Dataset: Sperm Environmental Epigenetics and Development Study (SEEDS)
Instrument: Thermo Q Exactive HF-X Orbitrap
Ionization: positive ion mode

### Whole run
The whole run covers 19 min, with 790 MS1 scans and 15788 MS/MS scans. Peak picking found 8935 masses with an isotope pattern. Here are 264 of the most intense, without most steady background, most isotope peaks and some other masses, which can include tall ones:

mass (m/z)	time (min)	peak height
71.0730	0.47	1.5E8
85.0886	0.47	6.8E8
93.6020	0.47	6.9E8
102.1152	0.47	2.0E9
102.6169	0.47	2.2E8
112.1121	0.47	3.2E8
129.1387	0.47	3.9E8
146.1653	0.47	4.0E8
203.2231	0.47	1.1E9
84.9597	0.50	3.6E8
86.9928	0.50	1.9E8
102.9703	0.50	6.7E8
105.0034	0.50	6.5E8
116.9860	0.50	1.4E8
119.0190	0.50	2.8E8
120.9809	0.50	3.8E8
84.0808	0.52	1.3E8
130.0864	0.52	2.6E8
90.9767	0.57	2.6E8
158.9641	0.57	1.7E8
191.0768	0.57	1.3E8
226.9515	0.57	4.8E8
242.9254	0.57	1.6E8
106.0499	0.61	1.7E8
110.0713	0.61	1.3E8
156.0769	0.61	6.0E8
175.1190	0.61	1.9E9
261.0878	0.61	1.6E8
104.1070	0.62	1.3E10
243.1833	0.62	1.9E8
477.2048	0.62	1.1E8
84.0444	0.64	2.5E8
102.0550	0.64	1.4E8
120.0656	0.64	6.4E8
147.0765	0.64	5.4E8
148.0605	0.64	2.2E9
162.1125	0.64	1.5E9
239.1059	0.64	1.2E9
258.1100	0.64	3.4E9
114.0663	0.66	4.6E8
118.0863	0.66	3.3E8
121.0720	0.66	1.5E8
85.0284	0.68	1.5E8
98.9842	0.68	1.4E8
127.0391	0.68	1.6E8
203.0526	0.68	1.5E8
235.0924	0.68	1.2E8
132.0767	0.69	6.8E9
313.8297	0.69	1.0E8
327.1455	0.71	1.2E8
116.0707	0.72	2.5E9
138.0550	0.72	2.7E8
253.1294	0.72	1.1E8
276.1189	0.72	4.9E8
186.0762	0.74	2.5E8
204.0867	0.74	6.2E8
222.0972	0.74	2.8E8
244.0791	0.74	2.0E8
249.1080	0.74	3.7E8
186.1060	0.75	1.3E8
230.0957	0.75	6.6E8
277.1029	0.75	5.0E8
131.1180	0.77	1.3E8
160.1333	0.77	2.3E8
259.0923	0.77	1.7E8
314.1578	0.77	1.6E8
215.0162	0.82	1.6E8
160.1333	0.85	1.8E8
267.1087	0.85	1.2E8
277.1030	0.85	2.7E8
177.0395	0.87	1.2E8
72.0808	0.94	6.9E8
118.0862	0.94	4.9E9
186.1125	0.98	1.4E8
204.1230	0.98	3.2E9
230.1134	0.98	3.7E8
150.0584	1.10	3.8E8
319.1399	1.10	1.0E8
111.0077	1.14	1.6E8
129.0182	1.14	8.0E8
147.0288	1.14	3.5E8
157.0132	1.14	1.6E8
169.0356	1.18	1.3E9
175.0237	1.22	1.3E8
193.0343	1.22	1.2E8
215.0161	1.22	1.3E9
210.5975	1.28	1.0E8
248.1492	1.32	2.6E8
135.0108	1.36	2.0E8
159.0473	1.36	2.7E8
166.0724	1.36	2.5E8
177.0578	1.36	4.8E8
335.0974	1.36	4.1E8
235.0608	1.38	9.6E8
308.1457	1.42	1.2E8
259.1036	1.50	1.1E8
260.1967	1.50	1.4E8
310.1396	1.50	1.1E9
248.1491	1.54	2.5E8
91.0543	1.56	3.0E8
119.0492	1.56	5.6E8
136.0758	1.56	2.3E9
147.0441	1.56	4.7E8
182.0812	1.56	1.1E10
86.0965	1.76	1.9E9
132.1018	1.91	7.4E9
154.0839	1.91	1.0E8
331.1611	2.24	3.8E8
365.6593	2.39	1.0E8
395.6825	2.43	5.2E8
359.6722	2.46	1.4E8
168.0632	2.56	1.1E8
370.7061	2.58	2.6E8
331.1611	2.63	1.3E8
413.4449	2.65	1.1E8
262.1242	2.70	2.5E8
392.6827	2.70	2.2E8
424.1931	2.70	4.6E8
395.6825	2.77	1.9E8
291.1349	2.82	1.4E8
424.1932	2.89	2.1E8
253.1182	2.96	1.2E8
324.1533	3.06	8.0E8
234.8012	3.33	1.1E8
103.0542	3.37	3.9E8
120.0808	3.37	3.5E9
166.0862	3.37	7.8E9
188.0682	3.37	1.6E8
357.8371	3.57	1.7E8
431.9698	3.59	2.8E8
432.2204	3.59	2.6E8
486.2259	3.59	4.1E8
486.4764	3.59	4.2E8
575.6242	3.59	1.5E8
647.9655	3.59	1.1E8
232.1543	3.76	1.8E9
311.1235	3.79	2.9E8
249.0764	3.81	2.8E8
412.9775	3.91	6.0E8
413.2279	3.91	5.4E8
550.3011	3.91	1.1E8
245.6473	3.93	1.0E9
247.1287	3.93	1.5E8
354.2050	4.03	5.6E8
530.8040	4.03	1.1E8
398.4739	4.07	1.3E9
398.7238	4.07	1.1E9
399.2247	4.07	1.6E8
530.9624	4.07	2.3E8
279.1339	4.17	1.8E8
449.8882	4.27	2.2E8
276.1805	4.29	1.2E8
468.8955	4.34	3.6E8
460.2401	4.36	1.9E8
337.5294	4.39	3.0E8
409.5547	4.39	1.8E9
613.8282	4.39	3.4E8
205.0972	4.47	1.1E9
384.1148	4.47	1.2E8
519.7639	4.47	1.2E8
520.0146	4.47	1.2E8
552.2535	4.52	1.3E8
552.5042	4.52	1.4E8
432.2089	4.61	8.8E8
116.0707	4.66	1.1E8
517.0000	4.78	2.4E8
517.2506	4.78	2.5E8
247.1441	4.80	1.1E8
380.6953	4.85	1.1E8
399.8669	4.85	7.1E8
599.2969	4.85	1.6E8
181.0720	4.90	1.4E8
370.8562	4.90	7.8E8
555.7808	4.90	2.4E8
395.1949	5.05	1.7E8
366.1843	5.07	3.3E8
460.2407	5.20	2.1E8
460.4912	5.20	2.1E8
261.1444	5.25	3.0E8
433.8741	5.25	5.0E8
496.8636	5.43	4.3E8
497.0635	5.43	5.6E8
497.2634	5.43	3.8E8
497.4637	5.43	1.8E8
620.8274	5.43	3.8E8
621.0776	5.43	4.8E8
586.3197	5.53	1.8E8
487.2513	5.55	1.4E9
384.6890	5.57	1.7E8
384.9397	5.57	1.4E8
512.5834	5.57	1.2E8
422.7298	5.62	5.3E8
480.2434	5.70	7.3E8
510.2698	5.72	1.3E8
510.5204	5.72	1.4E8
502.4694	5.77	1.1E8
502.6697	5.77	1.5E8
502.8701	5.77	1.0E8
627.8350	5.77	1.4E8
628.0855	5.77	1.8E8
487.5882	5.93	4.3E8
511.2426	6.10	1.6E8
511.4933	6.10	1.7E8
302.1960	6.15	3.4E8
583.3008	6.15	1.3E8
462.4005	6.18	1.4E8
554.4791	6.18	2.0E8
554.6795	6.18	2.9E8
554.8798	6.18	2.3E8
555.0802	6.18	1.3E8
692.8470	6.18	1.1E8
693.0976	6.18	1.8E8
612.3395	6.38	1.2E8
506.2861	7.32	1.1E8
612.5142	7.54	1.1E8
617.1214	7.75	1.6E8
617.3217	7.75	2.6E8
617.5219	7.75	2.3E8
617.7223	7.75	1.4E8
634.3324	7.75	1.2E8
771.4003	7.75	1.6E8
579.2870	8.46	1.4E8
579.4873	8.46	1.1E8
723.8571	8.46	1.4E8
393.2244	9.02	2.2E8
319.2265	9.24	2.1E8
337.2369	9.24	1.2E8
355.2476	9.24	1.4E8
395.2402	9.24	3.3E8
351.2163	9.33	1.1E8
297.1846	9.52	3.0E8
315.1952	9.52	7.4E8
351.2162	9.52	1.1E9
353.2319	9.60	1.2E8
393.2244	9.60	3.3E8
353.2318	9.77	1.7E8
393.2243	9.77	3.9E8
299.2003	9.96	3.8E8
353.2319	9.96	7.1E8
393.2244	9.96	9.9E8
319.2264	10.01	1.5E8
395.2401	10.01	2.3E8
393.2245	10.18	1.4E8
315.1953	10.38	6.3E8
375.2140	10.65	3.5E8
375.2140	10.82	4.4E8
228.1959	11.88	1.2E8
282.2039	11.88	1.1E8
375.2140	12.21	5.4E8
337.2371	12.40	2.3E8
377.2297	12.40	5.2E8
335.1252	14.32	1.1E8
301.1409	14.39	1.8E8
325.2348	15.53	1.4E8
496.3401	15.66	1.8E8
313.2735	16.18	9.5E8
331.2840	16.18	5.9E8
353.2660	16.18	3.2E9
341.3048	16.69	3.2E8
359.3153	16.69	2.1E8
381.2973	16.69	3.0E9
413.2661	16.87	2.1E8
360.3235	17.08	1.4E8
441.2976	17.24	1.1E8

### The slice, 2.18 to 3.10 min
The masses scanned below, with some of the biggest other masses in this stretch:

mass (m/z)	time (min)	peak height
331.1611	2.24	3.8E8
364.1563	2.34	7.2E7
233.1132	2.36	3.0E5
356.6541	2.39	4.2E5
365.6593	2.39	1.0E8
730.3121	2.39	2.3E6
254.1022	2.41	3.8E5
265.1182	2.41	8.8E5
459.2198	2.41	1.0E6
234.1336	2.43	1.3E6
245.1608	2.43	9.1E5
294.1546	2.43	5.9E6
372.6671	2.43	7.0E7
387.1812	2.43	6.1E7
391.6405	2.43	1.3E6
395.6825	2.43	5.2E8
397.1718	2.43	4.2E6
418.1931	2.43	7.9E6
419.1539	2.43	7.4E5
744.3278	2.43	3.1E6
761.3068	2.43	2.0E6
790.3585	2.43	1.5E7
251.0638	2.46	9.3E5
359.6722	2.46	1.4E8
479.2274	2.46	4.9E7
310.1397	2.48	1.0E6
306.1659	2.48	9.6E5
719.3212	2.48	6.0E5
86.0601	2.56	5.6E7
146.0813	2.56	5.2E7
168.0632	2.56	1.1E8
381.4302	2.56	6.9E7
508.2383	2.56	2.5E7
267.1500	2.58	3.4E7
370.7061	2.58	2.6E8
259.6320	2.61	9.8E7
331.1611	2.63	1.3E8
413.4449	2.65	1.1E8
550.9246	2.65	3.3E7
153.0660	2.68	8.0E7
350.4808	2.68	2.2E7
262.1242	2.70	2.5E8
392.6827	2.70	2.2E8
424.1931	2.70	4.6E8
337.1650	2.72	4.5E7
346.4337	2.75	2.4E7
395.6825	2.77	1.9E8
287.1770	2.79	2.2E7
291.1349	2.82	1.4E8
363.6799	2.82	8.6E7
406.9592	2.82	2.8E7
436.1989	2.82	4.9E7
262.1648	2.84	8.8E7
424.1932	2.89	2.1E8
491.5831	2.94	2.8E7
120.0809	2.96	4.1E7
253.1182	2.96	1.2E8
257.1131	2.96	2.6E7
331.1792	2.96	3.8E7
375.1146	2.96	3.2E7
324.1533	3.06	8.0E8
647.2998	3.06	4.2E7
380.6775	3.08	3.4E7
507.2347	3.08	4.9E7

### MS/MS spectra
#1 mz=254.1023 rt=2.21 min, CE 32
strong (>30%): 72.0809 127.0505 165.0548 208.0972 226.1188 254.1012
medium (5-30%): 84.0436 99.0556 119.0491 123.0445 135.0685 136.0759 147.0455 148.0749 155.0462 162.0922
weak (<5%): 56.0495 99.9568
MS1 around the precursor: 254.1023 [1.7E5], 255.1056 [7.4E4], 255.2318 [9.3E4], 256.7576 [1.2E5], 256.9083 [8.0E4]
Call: Losses from the precursor: CH2O2 to 208.0972. Low-mass fragments fit 136.0759 C8H10NO+, 123.0445 C7H7O2+, 99.0556 C4H7N2O+, 72.0809 C4H10N+.

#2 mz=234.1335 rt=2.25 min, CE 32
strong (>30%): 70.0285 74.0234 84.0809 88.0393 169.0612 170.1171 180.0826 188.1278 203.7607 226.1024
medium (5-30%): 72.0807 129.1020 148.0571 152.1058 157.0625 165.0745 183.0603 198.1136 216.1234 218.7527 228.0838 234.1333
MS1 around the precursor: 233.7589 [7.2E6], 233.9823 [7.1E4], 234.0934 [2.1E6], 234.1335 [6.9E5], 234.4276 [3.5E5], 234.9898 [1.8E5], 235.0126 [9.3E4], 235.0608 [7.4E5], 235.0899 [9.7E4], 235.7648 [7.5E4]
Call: Likely formula C10H19NO5 ([M+H]+, ion C10H20NO5+). The spectrum may be mixed.

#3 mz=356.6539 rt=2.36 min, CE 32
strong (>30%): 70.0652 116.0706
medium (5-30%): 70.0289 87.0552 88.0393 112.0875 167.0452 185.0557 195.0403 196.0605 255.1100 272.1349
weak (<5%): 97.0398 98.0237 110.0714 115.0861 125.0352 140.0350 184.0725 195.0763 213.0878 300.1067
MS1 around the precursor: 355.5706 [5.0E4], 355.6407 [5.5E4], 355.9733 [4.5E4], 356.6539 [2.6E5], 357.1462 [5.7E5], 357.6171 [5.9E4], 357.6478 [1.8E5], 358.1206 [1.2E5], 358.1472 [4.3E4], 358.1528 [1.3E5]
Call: Low-mass fragments fit 116.0706 C5H10NO2+, 88.0393 C3H6NO2+, 87.0552 C3H7N2O+, 70.0652 C4H8N+, 70.0289 C3H4NO+. Often a marker: 70.0652 (proline immonium); isomers are possible. The spectrum may be mixed.

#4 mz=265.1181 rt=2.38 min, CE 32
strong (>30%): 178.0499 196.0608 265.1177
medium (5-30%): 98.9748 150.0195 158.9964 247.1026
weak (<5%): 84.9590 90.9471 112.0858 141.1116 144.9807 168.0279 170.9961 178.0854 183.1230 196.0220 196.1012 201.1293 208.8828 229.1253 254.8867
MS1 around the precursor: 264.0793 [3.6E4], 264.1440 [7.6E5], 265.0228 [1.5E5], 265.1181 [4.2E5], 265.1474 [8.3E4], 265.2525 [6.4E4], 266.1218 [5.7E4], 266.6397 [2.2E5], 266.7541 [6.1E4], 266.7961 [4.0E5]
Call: Best ion formula, uncertain: C13H17N2O4+. This scan alone may not settle the call. (p = 0.72).
Annotated peaks:
m/z 265.1177 C13H17N2O4+ precursor
m/z 196.0608 C9H10NO4+ loss of C4H7N
m/z 178.0854 C10H12NO2+ loss of C3H5NO2
m/z 178.0499 C9H8NO3+ loss of C4H9NO
m/z 150.0195 C7H4NO3+

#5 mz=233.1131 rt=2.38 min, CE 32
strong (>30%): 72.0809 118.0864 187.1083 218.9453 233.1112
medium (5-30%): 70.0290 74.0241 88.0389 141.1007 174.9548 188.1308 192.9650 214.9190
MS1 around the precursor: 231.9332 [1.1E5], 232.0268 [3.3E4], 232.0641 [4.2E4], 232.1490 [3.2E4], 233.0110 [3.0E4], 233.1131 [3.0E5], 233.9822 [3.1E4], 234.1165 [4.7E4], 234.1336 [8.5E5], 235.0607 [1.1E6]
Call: Likely formula C9H16N2O5 ([M+H]+, ion C9H17N2O5+). (p = 0.95).
Annotated peaks:
m/z 233.1112 C9H17N2O5+ precursor
m/z 187.1083 C8H15N2O3+ loss of CH2O2
m/z 118.0864 C5H12NO2+
m/z 88.0389 C3H6NO2+
m/z 74.0241 C2H4NO2+
m/z 72.0809 C4H10N+
m/z 70.0290 C3H4NO+
Structure candidates for C9H16N2O5 [M+H]+, most likely first:
CC(C)C(NC(=O)CC(N)C(=O)O)C(=O)O 46%
Aspartyl-Valine, CC(C)C(NC(=O)C(N)CC(=O)O)C(=O)O 17%
something else 37%

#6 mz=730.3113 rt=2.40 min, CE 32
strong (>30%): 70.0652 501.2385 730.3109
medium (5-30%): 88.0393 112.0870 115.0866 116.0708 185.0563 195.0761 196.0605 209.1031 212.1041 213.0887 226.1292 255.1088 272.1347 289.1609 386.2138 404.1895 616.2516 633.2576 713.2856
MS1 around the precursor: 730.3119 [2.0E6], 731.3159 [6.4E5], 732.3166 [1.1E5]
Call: Likely formula C27H43N11O13 ([M+H]+, ion C27H44N11O13+). (p = 0.97).
Annotated peaks:
m/z 730.3109 C27H44N11O13+ precursor
m/z 713.2856 C27H41N10O13+ loss of NH3
m/z 633.2576 C22H37N10O12+ loss of C5H7NO
m/z 501.2385 C14H33N10O10+
m/z 255.1088 C10H15N4O4+
m/z 213.0887 C10H9N6+
m/z 212.1041 C11H16O4+•
m/z 196.0605 C9H10NO4+
m/z 195.0761 C9H11N2O3+
m/z 116.0708 C5H10NO2+
m/z 115.0866 C5H11N2O+
m/z 112.0870 C5H10N3+
m/z 88.0393 C3H6NO2+
m/z 70.0652 C4H8N+
Structure candidates for C27H43N11O13 [M+H]+, most likely first:
N=C(N)NCCCC(NC(=O)C(CC(=O)O)NC(=O)C(CC(=O)O)NC(=O)C(N)CC(N)=O)C(=O)NC(CC(N)=O)C(=O)N1CCCC1C(=O)O (in silico) 11%
something else 89%

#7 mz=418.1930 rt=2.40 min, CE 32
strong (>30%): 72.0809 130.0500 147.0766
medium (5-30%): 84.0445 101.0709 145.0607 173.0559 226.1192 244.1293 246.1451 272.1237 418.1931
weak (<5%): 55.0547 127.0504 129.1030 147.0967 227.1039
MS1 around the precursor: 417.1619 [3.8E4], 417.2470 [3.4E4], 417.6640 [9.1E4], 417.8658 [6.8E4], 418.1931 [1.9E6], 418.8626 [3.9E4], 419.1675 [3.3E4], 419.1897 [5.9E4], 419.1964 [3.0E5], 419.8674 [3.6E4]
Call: Likely formula C16H27N5O8 ([M+H]+, ion C16H28N5O8+). (p = 1.00).
Annotated peaks:
m/z 418.1931 C16H28N5O8+ precursor
m/z 272.1237 C11H18N3O5+
m/z 246.1451 C10H20N3O4+
m/z 244.1293 C10H18N3O4+
m/z 226.1192 C10H16N3O3+
m/z 173.0559 C6H9N2O4+
m/z 147.0766 C5H11N2O3+
m/z 145.0607 C5H9N2O3+
m/z 130.0500 C5H8NO3+
m/z 101.0709 C4H9N2O+
m/z 84.0445 C4H6NO+
m/z 72.0809 C4H10N+
Structure candidates for C16H27N5O8 [M+H]+, most likely first:
CC(C)C(NC(=O)CNC(=O)C(N)CC(=O)O)C(=O)NC(CCC(N)=O)C(=O)O (in silico) 7%
CC(C)C(NC(=O)C(CC(=O)O)NC(=O)CN)C(=O)NC(CCC(N)=O)C(=O)O (in silico) 6%
something else 87%

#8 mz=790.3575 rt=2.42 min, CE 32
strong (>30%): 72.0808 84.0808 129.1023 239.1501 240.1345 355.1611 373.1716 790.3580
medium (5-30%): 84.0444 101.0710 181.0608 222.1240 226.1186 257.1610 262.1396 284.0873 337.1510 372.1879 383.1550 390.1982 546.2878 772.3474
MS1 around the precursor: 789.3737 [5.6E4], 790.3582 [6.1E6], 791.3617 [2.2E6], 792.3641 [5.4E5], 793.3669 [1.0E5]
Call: Likely formula C31H51N9O15 ([M+H]+, ion C31H52N9O15+). (p = 0.94).
Annotated peaks:
m/z 790.3580 C31H52N9O15+ precursor
m/z 772.3474 C31H50N9O14+ loss of H2O
m/z 337.1510 C15H21N4O5+
m/z 284.0873 C11H14N3O6+
m/z 262.1396 C10H20N3O5+
m/z 257.1610 C11H21N4O3+
m/z 240.1345 C11H18N3O3+
m/z 239.1501 C11H19N4O2+
m/z 226.1186 C10H16N3O3+
m/z 222.1240 C11H16N3O2+
m/z 181.0608 C8H9N2O3+
m/z 129.1023 C6H13N2O+
m/z 101.0710 C4H9N2O+
m/z 84.0808 C5H10N+
m/z 84.0444 C4H6NO+
m/z 72.0808 C4H10N+

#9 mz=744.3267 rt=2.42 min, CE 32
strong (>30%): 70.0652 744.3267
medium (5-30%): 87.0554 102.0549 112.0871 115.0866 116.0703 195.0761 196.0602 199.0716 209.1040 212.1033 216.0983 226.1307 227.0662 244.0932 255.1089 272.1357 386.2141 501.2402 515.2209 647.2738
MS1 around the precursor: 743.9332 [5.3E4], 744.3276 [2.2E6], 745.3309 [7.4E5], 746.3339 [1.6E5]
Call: Likely formula C28H45N11O13 ([M+H]+, ion C28H46N11O13+). (p = 0.99).
Annotated peaks:
m/z 744.3267 C28H46N11O13+ precursor
m/z 647.2738 C23H39N10O12+ loss of C5H7NO
m/z 272.1357 C10H18N5O4+
m/z 255.1089 C10H15N4O4+
m/z 244.0932 C9H14N3O5+
m/z 227.0662 C9H11N2O5+
m/z 226.1307 C9H16N5O2+
m/z 216.0983 C8H14N3O4+
m/z 212.1033 C9H14N3O3+
m/z 209.1040 C9H13N4O2+
m/z 199.0716 C8H11N2O4+
m/z 196.0602 C9H10NO4+
m/z 195.0761 C9H11N2O3+
m/z 116.0703 C5H10NO2+
m/z 115.0866 C5H11N2O+
m/z 112.0871 C5H10N3+
m/z 102.0549 C4H8NO2+
m/z 87.0554 C3H7N2O+
m/z 70.0652 C4H8N+
Structure candidates for C28H45N11O13 [M+H]+, most likely first:
N=C(N)NCCCC(NC(=O)C(CC(=O)O)NC(=O)C(CCC(=O)O)NC(=O)C(N)CC(N)=O)C(=O)NC(CC(N)=O)C(=O)N1CCCC1C(=O)O (in silico) 13%
something else 87%

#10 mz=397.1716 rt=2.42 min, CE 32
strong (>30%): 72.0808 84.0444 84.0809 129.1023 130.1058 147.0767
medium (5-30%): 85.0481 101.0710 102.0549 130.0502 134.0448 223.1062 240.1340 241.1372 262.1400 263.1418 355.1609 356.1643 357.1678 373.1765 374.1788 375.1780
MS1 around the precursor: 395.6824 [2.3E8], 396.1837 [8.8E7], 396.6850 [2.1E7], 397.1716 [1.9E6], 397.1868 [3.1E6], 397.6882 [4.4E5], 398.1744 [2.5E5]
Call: [M+H]+ of C17H24N4O7; a weak lead is Ser-Tyr-Gln, NC(=O)CCC(NC(=O)C(Cc1ccc(O)cc1)NC(=O)C(N)CO)C(=O)O or something close to it. (p = 0.51) The spectrum may be mixed.
Annotated peaks:
m/z 355.1609 C15H23N4O6+ loss of C2H2O
m/z 262.1400 C10H20N3O5+
m/z 240.1340 C11H18N3O3+
m/z 147.0767 C5H11N2O3+
m/z 134.0448 C4H8NO4+
m/z 130.0502 C5H8NO3+
m/z 129.1023 C6H13N2O+
m/z 102.0549 C4H8NO2+
m/z 101.0710 C4H9N2O+
m/z 84.0809 C5H10N+
m/z 84.0444 C4H6NO+
m/z 72.0808 C4H10N+

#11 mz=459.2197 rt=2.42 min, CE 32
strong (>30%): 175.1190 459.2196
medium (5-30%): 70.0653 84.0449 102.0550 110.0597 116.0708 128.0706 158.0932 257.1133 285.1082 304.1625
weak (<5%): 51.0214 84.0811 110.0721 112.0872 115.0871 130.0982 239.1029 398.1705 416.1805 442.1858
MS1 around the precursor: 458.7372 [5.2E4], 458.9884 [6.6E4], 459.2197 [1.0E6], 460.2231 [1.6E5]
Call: Likely formula C18H30N6O8 ([M+H]+, ion C18H31N6O8+). (p = 0.88).
Annotated peaks:
m/z 459.2196 C18H31N6O8+ precursor
m/z 304.1625 C11H22N5O5+
m/z 285.1082 C12H17N2O6+
m/z 257.1133 C11H17N2O5+
m/z 239.1029 C11H15N2O4+
m/z 175.1190 C6H15N4O2+
m/z 158.0932 C6H12N3O2+
m/z 130.0982 C5H12N3O+
m/z 128.0706 C6H10NO2+
m/z 116.0708 C5H10NO2+
m/z 115.0871 C5H11N2O+
m/z 112.0872 C5H10N3+
m/z 110.0721 C5H8N3+
m/z 110.0597 C6H8NO+
m/z 102.0550 C4H8NO2+
m/z 84.0811 C5H10N+
m/z 84.0449 C4H6NO+
m/z 70.0653 C4H8N+

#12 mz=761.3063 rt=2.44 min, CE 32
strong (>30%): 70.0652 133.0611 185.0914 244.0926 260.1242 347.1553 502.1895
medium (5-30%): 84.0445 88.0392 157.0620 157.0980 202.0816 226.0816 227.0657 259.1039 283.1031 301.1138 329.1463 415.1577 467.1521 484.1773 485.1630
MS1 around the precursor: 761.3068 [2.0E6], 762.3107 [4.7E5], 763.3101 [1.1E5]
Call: Likely formula C28H44N10O15 ([M+H]+, ion C28H45N10O15+). (p = 0.83). Likely class: Polypeptides.
Annotated peaks:
m/z 260.1242 C10H18N3O5+
m/z 259.1039 C9H15N4O5+
m/z 244.0926 C9H14N3O5+
m/z 227.0657 C9H11N2O5+
m/z 226.0816 C9H12N3O4+
m/z 202.0816 C7H12N3O4+
m/z 185.0914 C8H13N2O3+
m/z 157.0980 C7H13N2O2+
m/z 133.0611 C4H9N2O3+
m/z 88.0392 C3H6NO2+
m/z 84.0445 C4H6NO+
m/z 70.0652 C4H8N+
Structure candidates for C28H44N10O15 [M+H]+, most likely first:
NC(=O)CCC(NC(=O)C(N)CC(=O)O)C(=O)NCC(=O)NC(CC(N)=O)C(=O)NC(CO)C(=O)N1CCCC1C(=O)NC(CO)C(=O)NCC(=O)O (in silico) 11%
something else 89%

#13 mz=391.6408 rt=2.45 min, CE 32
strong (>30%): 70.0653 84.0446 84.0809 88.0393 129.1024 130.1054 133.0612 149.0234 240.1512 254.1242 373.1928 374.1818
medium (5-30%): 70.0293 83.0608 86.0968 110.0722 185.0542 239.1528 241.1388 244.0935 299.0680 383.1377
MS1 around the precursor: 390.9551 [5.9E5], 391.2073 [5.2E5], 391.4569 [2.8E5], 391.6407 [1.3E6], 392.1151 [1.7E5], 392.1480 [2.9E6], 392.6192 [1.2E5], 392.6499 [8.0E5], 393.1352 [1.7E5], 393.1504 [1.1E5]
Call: Low-mass fragments fit 129.1024 C6H13N2O+, 88.0393 C3H6NO2+, 86.0968 C5H12N+, 84.0809 C5H10N+, 84.0446 C4H6NO+, 83.0608 C4H7N2+, 70.0653 C4H8N+, 70.0293 C3H4NO+. Often a marker: 86.0968 (leucine or isoleucine immonium), 84.0809 (lysine or pipecolate immonium), 84.0446 (glutamate or glutamine fragment); isomers are possible. The spectrum may be mixed.

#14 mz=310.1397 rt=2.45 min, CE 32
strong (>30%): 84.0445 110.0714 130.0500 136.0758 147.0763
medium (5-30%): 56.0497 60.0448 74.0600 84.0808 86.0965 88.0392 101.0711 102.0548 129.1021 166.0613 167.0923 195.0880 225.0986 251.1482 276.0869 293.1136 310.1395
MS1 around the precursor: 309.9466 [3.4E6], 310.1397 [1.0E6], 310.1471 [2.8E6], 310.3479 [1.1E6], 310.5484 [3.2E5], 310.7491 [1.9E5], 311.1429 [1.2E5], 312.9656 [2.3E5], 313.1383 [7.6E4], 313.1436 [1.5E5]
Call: [M+H]+ of C14H19N3O5; a weak lead is tyrosylglutamine, NC(=O)CCC(NC(=O)C(N)Cc1ccc(O)cc1)C(=O)O or something close to it. (p = 0.59) The spectrum may be mixed.
Annotated peaks:
m/z 310.1395 C14H20N3O5+ precursor
m/z 293.1136 C14H17N2O5+ loss of NH3
m/z 167.0923 C6H15O5+
m/z 166.0613 C7H8N3O2+
m/z 147.0763 C5H11N2O3+
m/z 136.0758 C8H10NO+
m/z 130.0500 C5H8NO3+
m/z 129.1021 C6H13N2O+
m/z 110.0714 C5H8N3+
m/z 102.0548 C4H8NO2+
m/z 101.0711 C4H9N2O+
m/z 88.0392 C3H6NO2+
m/z 86.0965 C5H12N+
m/z 84.0808 C5H10N+
m/z 84.0445 C4H6NO+
m/z 74.0600 C3H8NO+
m/z 60.0448 C2H6NO+
m/z 56.0497 C3H6N+

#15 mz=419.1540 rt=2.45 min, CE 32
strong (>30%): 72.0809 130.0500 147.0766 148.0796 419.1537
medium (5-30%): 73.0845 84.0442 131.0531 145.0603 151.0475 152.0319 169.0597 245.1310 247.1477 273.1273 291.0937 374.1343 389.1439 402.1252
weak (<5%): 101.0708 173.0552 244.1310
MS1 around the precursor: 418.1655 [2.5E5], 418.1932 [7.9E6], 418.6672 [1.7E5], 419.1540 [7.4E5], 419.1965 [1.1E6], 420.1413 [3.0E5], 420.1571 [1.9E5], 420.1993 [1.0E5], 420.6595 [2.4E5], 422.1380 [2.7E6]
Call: Appears at about the same time as scan 10, and together they fit one molecule, C17H24N4O7, as [M+H]+ there and [M+Na]+ here. That would make the ion C17H24N4NaO7+.
Annotated peaks:
m/z 419.1537 C17H24N4NaO7+ precursor
m/z 389.1439 C16H22N4NaO6+ loss of CH2O
m/z 291.0937 C9H15N4O7+
m/z 244.1310 C13H19NNaO2+
m/z 173.0552 C6H9N2O4+
m/z 152.0319 C5H7NNaO3+
m/z 151.0475 C5H8N2NaO2+
m/z 147.0766 C5H11N2O3+
m/z 145.0603 C5H9N2O3+
m/z 130.0500 C5H8NO3+
m/z 101.0708 C4H9N2O+
m/z 84.0442 C4H6NO+
m/z 72.0809 C4H10N+

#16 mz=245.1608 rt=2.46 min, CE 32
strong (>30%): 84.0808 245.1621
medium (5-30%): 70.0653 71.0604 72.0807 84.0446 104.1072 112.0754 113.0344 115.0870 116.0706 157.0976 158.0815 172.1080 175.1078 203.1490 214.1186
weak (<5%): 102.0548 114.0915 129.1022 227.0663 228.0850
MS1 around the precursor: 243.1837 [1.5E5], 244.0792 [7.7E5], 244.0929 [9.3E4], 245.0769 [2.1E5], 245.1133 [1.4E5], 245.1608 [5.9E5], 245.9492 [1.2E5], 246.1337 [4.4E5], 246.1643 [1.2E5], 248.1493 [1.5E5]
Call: Likely formula C10H20N4O3 ([M+H]+, ion C10H21N4O3+). This scan alone may not settle the call. (p = 0.92).
Annotated peaks:
m/z 245.1621 C10H21N4O3+ precursor
m/z 214.1186 C9H16N3O3+ loss of CH5N
m/z 175.1078 C7H15N2O3+ loss of C3H6N2
m/z 172.1080 C7H14N3O2+ loss of C3H7NO
m/z 158.0815 C7H12NO3+ loss of C3H9N3
m/z 157.0976 C7H13N2O2+ loss of C3H8N2O
m/z 129.1022 C6H13N2O+
m/z 116.0706 C5H10NO2+
m/z 115.0870 C5H11N2O+
m/z 114.0915 C6H12NO+
m/z 113.0344 C4H5N2O2+
m/z 112.0754 C6H10NO+
m/z 104.1072 C5H14NO+
m/z 102.0548 C4H8NO2+
m/z 84.0808 C5H10N+
m/z 84.0446 C4H6NO+
m/z 72.0807 C4H10N+
m/z 71.0604 C3H7N2+
m/z 70.0653 C4H8N+
Structure candidates for C10H20N4O3 [M+H]+, most likely first:
CN=C(NC)NCCCC(NC(C)=O)C(=O)O (in silico) 20%
something else 80%

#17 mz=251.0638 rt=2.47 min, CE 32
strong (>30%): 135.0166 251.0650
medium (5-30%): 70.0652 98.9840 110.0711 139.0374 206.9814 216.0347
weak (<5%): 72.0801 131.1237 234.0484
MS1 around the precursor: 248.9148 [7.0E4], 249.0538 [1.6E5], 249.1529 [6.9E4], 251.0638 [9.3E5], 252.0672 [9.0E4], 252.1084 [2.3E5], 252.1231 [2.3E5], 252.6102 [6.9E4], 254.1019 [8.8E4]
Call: [M+Na]+ of C9H12N2O5; probably deoxyuridine, O=c1ccn(C2CC(O)C(CO)O2)c(=O)[nH]1 or a near isomer. (p = 0.71).
Annotated peaks:
m/z 251.0650 C9H12N2NaO5+ precursor
m/z 139.0374 C5H8NaO3+
m/z 135.0166 C4H4N2NaO2+
m/z 70.0652 C4H8N+
Structure candidates for C9H12N2O5 [M+Na]+, most likely first:
deoxyuridine, O=c1ccn(C2CC(O)C(CO)O2)c(=O)[nH]1 31%
something else 69%

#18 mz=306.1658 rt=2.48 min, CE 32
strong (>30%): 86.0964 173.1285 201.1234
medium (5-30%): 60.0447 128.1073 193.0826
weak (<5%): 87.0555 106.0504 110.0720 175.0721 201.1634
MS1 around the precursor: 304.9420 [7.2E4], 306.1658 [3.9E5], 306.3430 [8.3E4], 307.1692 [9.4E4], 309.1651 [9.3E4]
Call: Likely formula C12H23N3O6 ([M+H]+, ion C12H24N3O6+). (p = 0.98).
Annotated peaks:
m/z 201.1234 C9H17N2O3+
m/z 193.0826 C6H13N2O5+
m/z 173.1285 C8H17N2O2+
m/z 128.1073 C7H14NO+
m/z 87.0555 C3H7N2O+
m/z 86.0964 C5H12N+
m/z 60.0447 C2H6NO+
Structure candidates for C12H23N3O6 [M+H]+, most likely first:
Ser-Leu-Ser, CC(C)CC(NC(=O)C(N)CO)C(=O)NC(CO)C(=O)O 16%
Ser-Ile-Ser, CCC(C)C(NC(=O)C(N)CO)C(=O)NC(CO)C(=O)O 4%
something else 80%

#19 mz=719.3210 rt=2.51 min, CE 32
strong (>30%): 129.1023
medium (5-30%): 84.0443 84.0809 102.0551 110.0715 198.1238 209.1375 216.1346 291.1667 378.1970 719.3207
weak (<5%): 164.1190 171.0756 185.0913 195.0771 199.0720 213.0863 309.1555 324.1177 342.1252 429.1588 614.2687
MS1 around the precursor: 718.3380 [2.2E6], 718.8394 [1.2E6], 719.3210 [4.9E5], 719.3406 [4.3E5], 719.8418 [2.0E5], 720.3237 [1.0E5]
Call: Best ion formula, uncertain: C28H47N8O14+. (p = 0.58) The spectrum may be mixed.
Annotated peaks:
m/z 719.3207 C28H47N8O14+ precursor
m/z 291.1667 C11H23N4O5+
m/z 216.1346 C9H18N3O3+
m/z 198.1238 C9H16N3O2+
m/z 129.1023 C6H13N2O+
m/z 110.0715 C5H8N3+
m/z 102.0551 C4H8NO2+
m/z 84.0809 C5H10N+
m/z 84.0443 C4H6NO+

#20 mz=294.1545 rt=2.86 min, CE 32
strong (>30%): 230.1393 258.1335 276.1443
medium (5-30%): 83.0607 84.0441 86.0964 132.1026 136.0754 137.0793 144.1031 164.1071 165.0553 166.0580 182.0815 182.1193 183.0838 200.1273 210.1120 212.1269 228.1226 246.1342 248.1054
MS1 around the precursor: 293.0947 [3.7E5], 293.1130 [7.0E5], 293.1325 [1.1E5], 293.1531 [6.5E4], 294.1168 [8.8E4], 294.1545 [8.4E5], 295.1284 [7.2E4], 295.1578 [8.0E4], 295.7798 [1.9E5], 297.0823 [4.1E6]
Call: Likely formula C12H23NO7 ([M+H]+, ion C12H24NO7+). (p = 0.98). Likely class: Carboxylic acids and derivatives.
Annotated peaks:
m/z 276.1443 C12H22NO6+ loss of H2O
m/z 258.1335 C12H20NO5+ loss of 2 H2O
m/z 246.1342 C11H20NO5+ loss of CH4O2
m/z 230.1393 C11H20NO4+ loss of CH2O2 + H2O
m/z 228.1226 C11H18NO4+
m/z 210.1120 C11H16NO3+
m/z 200.1273 C10H18NO3+ loss of C2H6O4
m/z 182.0815 C9H12NO3+
m/z 165.0553 C9H9O3+
m/z 164.1071 C10H14NO+
m/z 136.0754 C8H10NO+
m/z 132.1026 C6H14NO2+
m/z 86.0964 C5H12N+
m/z 84.0441 C4H6NO+
Structure candidates for C12H23NO7 [M+H]+, most likely first:
CC(C)CC(NCC(=O)C(O)C(O)C(O)CO)C(=O)O 8%
CC(C)CC(NC(C=O)C(O)C(O)C(O)CO)C(=O)O 5%
something else 87%

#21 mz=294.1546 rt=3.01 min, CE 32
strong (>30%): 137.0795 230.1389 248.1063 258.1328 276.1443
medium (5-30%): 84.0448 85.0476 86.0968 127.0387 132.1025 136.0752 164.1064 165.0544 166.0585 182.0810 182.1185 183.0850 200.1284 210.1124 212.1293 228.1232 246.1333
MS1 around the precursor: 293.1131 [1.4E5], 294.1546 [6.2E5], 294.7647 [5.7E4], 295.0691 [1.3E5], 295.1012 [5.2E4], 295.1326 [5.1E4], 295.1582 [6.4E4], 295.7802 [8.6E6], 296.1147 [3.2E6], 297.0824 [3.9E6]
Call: Likely formula C12H23NO7 ([M+H]+, ion C12H24NO7+). (p = 0.98).
Annotated peaks:
m/z 276.1443 C12H22NO6+ loss of H2O
m/z 258.1328 C12H20NO5+ loss of 2 H2O
m/z 246.1333 C11H20NO5+ loss of CH4O2
m/z 230.1389 C11H20NO4+ loss of CH2O2 + H2O
m/z 228.1232 C11H18NO4+
m/z 210.1124 C11H16NO3+
m/z 200.1284 C10H18NO3+ loss of C2H6O4
m/z 182.1185 C10H16NO2+
m/z 182.0810 C9H12NO3+
m/z 165.0544 C9H9O3+
m/z 164.1064 C10H14NO+
m/z 136.0752 C8H10NO+
m/z 132.1025 C6H14NO2+
m/z 127.0387 C6H7O3+
m/z 86.0968 C5H12N+
m/z 84.0448 C4H6NO+
Structure candidates for C12H23NO7 [M+H]+, most likely first:
CC(C)CC(NCC(=O)C(O)C(O)C(O)CO)C(=O)O 7%
CC(C)CC(NC(C=O)C(O)C(O)C(O)CO)C(=O)O 6%
something else 87%

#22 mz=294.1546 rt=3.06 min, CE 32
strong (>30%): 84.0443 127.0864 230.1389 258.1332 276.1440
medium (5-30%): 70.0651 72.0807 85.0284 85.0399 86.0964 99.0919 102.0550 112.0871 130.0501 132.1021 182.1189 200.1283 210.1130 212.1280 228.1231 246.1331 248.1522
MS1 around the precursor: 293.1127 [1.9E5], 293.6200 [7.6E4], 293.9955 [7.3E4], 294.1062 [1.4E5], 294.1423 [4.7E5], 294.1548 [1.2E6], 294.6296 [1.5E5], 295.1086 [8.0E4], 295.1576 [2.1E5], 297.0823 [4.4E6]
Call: Likely formula C12H23NO7 ([M+H]+, ion C12H24NO7+). (p = 0.94).
Annotated peaks:
m/z 276.1440 C12H22NO6+ loss of H2O
m/z 258.1332 C12H20NO5+ loss of 2 H2O
m/z 246.1331 C11H20NO5+ loss of CH4O2
m/z 230.1389 C11H20NO4+ loss of CH2O2 + H2O
m/z 228.1231 C11H18NO4+
m/z 212.1280 C11H18NO3+
m/z 210.1130 C11H16NO3+
m/z 200.1283 C10H18NO3+ loss of C2H6O4
m/z 132.1021 C6H14NO2+
m/z 130.0501 C5H8NO3+
m/z 102.0550 C4H8NO2+
m/z 86.0964 C5H12N+
m/z 85.0284 C4H5O2+
m/z 84.0443 C4H6NO+
m/z 72.0807 C4H10N+
m/z 70.0651 C4H8N+
Structure candidates for C12H23NO7 [M+H]+, most likely first:
CC(C)CC(NC(C=O)C(O)C(O)C(O)CO)C(=O)O 22%
CCC(C)C(NC(C=O)C(O)C(O)C(O)CO)C(=O)O (in silico) 9%
something else 69%

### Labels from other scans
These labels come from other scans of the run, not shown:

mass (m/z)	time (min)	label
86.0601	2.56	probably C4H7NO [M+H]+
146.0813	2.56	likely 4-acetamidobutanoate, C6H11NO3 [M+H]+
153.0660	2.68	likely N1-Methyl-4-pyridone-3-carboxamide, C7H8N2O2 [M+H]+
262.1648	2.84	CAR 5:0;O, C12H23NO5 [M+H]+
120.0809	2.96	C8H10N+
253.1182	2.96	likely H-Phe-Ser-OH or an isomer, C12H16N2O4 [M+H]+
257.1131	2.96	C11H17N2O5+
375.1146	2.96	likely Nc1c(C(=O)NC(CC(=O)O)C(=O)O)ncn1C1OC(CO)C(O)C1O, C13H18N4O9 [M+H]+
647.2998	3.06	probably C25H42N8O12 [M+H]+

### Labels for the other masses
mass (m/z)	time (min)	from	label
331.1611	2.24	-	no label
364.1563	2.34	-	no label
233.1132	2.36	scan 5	probably C9H16N2O5 [M+H]+
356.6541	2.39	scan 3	no label
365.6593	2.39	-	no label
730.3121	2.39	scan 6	probably C27H43N11O13 [M+H]+
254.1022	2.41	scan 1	no label
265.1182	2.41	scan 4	tentatively C13H17N2O4+
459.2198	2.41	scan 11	probably C18H30N6O8 [M+H]+
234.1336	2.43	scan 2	probably C10H19NO5 [M+H]+ (the spectrum may be mixed)
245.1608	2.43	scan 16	probably C10H20N4O3 [M+H]+
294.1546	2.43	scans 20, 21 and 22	probably C12H23NO7 [M+H]+
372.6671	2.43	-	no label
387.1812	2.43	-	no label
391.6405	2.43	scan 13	no label
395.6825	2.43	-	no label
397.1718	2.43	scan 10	tentatively Ser-Tyr-Gln or an isomer, C17H24N4O7 [M+H]+ (the spectrum may be mixed)
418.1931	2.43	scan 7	probably C16H27N5O8 [M+H]+
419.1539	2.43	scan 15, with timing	probably [M+Na]+ of the molecule that gives 397.1718 (tentatively Ser-Tyr-Gln or an isomer)
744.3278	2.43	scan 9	probably C28H45N11O13 [M+H]+
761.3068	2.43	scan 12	probably C28H44N10O15 [M+H]+
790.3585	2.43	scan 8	probably C31H51N9O15 [M+H]+
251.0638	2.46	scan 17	likely deoxyuridine or an isomer, C9H12N2O5 [M+Na]+
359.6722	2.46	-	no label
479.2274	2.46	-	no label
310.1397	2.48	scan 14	tentatively tyrosylglutamine or an isomer, C14H19N3O5 [M+H]+ (the spectrum may be mixed)
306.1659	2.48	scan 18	probably C12H23N3O6 [M+H]+
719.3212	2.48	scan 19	tentatively C28H47N8O14+ (the spectrum may be mixed)
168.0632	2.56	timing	probably [M+Na]+ of the molecule that gives 146.0813 (likely 4-acetamidobutanoate)
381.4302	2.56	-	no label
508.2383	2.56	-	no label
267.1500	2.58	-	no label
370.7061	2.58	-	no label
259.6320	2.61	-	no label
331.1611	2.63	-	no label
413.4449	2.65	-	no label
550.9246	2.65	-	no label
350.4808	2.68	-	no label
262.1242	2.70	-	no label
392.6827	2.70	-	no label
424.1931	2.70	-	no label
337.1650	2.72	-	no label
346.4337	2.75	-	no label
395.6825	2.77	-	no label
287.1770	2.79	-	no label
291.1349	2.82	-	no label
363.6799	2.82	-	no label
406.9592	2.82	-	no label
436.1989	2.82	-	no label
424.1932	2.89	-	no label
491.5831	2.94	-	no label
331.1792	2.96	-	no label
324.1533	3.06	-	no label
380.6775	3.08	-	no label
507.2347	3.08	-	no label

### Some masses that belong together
- At 2.43 min, 2 masses probably come from one molecule, tentatively Ser-Tyr-Gln or an isomer (C17H24N4O7): 397.1718 [M+H]+ and 419.1539 [M+Na]+.
- At 2.56 min, 2 masses probably come from one molecule, likely 4-acetamidobutanoate (C6H11NO3): 146.0813 [M+H]+ and 168.0632 [M+Na]+.